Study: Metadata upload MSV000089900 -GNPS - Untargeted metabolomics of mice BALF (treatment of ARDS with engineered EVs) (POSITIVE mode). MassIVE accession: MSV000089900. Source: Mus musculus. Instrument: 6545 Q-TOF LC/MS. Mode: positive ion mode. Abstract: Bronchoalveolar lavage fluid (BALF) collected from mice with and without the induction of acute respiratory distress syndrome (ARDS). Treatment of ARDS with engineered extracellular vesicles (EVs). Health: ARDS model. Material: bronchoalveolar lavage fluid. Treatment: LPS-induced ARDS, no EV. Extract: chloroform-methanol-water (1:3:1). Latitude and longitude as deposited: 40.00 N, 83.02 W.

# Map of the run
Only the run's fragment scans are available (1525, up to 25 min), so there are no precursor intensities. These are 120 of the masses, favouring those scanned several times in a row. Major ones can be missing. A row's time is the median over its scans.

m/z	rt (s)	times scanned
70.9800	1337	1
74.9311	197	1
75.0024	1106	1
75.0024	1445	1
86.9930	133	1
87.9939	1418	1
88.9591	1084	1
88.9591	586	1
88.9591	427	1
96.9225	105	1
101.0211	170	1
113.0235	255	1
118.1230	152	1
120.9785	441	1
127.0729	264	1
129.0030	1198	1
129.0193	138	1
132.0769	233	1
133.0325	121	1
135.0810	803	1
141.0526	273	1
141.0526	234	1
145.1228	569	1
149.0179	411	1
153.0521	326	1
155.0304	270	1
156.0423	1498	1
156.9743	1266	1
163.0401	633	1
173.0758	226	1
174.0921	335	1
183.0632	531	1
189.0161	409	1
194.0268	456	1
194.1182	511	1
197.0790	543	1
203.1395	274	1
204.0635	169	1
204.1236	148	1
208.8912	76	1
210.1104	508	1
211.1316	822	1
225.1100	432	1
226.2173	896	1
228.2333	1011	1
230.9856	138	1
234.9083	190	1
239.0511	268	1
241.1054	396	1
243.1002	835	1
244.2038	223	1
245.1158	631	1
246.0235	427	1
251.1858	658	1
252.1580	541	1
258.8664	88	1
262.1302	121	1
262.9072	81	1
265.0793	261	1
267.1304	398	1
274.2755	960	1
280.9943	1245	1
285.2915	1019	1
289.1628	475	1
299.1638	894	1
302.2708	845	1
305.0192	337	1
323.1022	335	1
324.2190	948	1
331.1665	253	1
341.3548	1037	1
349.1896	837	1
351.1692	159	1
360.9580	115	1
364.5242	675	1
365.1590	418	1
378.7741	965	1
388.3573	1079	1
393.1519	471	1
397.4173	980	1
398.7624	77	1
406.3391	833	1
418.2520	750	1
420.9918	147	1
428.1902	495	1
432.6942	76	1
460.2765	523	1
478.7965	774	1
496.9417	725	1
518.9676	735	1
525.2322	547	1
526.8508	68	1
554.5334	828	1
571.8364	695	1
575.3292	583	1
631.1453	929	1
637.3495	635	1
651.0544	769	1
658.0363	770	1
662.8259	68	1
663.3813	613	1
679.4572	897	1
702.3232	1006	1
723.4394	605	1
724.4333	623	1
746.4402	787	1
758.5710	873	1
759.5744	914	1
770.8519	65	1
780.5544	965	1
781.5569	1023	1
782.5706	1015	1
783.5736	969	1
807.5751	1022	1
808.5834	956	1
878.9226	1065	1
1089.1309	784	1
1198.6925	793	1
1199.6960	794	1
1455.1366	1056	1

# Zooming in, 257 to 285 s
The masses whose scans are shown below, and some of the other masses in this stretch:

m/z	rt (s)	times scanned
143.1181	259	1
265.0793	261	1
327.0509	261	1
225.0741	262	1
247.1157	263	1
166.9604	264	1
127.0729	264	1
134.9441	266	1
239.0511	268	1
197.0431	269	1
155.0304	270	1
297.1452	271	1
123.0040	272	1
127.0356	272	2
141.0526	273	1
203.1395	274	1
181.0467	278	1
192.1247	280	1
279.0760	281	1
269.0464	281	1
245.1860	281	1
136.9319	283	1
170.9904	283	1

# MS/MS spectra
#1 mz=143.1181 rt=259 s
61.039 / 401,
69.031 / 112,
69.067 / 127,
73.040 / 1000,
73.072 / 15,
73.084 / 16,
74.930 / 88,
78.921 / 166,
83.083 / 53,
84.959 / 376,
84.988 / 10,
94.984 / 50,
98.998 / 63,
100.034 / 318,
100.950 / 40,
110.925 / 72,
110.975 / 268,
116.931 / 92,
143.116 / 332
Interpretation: Ion formula probably C7H15N2O+.
Assigned peaks:
73.040: C2H5N2O+
143.116: C7H15N2O+ precursor

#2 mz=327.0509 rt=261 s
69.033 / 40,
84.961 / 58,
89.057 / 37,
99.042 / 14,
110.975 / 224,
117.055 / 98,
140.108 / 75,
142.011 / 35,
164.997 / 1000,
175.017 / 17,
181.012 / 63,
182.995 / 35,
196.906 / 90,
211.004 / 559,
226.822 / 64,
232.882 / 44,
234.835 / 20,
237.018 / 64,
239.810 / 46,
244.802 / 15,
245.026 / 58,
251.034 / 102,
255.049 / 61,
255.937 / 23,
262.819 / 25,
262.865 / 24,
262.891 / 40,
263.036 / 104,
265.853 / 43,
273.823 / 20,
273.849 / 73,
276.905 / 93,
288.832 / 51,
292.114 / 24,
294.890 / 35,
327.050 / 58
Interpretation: Neutral losses: C6H10O5 to 164.997.

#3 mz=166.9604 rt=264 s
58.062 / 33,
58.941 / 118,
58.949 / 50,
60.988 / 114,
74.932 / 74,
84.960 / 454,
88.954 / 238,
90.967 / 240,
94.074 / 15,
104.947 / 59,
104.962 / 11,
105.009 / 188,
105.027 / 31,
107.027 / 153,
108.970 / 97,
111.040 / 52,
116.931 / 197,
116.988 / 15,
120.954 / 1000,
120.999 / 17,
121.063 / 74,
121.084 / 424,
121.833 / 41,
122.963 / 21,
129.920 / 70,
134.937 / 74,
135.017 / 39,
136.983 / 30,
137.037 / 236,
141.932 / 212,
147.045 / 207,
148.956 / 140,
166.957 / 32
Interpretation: Likely inorganic or metal-containing ion.

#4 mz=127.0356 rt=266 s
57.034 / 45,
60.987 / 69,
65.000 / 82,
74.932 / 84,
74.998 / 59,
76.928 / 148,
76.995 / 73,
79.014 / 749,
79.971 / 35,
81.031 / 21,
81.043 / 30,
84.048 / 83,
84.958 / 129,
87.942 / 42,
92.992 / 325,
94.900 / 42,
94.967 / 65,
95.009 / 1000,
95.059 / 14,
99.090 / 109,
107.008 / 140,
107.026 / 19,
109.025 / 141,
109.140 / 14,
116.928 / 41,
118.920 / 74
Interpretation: Probably not a sample metabolite as such: magnesium adduct ion, MgC3H7N2O2+.

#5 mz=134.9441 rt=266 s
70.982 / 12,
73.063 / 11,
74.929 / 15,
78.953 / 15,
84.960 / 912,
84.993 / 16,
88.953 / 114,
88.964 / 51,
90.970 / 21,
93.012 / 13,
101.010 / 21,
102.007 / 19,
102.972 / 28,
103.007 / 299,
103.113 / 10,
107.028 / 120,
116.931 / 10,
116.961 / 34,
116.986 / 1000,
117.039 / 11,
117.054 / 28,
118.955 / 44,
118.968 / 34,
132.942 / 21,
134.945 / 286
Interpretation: Likely inorganic or metal-containing ion.

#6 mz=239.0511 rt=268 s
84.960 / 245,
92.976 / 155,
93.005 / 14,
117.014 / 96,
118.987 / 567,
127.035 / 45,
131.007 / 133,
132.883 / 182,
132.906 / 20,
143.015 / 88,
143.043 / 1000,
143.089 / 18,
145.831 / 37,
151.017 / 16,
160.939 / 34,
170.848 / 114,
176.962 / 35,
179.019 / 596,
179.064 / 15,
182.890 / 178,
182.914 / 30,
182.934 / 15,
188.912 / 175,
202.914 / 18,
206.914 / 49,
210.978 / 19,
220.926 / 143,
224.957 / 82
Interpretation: Likely inorganic or metal-containing ion.

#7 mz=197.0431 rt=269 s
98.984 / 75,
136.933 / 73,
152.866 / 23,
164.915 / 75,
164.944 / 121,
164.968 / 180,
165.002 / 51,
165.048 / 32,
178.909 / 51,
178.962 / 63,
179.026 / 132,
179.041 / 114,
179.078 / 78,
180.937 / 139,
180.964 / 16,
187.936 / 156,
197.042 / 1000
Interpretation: Likely inorganic or metal-containing ion.

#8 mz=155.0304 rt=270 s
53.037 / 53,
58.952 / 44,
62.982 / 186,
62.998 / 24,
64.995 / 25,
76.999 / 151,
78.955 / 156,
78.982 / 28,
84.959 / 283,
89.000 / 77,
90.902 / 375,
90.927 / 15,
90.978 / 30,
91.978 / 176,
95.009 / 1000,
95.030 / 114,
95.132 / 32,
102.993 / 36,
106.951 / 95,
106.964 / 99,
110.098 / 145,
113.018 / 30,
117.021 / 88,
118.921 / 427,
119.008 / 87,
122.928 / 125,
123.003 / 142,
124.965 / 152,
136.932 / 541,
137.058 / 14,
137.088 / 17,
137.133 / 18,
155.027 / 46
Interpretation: Likely inorganic or metal-containing ion. A better scan would help confirm this.

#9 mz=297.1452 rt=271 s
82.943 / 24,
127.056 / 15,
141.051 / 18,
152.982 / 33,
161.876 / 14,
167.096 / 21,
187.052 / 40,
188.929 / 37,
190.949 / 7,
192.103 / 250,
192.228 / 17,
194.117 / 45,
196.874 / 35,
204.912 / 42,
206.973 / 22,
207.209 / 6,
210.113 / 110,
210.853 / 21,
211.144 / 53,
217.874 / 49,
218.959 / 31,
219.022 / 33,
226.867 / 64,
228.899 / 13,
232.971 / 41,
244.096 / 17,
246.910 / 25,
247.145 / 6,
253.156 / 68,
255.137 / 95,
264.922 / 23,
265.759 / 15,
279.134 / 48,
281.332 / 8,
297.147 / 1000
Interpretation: Neutral losses: H2O to 279.134, CO2 to 253.156, C3H2O3 to 211.144.

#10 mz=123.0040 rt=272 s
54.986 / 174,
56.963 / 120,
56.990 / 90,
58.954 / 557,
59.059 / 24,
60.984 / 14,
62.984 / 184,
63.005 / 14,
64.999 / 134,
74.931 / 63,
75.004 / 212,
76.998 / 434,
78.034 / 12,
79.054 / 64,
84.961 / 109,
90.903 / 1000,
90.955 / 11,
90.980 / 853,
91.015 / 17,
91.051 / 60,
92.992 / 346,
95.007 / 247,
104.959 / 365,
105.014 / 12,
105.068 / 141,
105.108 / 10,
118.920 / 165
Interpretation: Likely inorganic or metal-containing ion. A better scan would help confirm this.

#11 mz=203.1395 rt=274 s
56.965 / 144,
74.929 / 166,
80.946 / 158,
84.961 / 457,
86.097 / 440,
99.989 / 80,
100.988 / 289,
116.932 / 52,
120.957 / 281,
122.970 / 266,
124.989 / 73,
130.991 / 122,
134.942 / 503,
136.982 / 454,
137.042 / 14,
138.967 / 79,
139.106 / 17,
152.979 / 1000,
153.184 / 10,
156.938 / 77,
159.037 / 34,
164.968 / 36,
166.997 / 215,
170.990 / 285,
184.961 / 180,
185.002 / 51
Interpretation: Composition C9H19N2O3+; not identified further. A better scan would help confirm this. Some main peaks are unassigned, so the spectrum may be mixed.

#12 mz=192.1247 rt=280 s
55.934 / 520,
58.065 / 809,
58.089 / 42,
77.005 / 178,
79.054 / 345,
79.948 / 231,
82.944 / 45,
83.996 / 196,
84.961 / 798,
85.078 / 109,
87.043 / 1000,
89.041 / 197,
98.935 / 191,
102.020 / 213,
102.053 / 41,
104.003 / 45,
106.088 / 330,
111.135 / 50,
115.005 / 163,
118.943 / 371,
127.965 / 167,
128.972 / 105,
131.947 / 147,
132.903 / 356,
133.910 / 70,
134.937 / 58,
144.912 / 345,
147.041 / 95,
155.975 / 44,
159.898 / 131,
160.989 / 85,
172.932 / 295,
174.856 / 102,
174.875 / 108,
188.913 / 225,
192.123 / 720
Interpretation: Not annotated.

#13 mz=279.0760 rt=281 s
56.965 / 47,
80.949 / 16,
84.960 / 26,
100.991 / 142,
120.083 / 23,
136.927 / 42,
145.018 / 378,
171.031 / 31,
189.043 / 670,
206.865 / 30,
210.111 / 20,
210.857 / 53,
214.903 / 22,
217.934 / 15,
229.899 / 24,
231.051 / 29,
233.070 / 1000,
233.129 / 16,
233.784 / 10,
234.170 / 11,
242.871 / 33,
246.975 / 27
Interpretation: Likely metal adduct ion.

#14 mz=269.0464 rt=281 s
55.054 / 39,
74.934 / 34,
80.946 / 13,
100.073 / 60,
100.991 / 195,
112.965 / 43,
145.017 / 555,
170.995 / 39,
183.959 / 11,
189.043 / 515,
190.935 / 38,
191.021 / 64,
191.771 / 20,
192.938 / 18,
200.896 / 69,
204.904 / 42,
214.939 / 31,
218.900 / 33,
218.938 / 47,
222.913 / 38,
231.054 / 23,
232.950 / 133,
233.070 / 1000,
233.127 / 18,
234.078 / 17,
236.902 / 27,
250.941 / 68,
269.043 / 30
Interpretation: Likely metal adduct ion.

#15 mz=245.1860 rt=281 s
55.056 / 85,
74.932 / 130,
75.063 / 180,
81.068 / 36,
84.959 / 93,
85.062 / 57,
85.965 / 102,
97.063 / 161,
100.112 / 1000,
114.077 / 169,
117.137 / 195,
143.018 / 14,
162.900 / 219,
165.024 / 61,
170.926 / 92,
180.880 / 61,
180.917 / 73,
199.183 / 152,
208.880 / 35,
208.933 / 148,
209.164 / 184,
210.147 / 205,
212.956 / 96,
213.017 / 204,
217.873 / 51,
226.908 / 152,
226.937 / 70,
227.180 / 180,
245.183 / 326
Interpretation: Ion formula probably C12H25N2O3+. A better scan would help confirm this.

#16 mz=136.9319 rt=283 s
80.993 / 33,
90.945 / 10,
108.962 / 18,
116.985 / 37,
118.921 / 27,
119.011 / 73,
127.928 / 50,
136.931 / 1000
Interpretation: Likely inorganic or metal-containing ion.

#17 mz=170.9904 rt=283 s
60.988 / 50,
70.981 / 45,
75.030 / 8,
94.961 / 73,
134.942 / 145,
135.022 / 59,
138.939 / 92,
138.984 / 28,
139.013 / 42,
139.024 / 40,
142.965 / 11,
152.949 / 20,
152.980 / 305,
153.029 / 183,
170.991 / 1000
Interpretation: Ion C4H4NaO6+, likely [M+Na]+ of C4H4O6; structure open.

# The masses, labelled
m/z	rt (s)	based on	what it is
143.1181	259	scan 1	tentatively C7H15N2O+
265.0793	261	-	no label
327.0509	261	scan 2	no label
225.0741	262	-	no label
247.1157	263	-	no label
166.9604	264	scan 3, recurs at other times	probably an inorganic or metal-containing ion (perhaps background, or a peak's tail)
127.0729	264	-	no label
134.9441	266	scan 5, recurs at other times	probably an inorganic or metal-containing ion (perhaps background, or a peak's tail)
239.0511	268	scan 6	probably an inorganic or metal-containing ion
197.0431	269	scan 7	probably an inorganic or metal-containing ion
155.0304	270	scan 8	probably an inorganic or metal-containing ion
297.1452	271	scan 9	no label
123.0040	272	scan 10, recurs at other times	probably an inorganic or metal-containing ion (perhaps background, or a peak's tail)
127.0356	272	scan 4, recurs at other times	probably a magnesium adduct ion (perhaps background, or a peak's tail)
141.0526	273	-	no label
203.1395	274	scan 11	probably C9H19N2O3+ (the spectrum may be mixed)
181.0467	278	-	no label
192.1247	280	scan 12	no label
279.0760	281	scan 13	probably a metal adduct ion
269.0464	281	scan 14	probably a metal adduct ion
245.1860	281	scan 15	tentatively C12H25N2O3+
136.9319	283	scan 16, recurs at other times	probably an inorganic or metal-containing ion (perhaps background, or a peak's tail)
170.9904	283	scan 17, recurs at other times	probably C4H4O6 [M+Na]+ (perhaps background, or a peak's tail)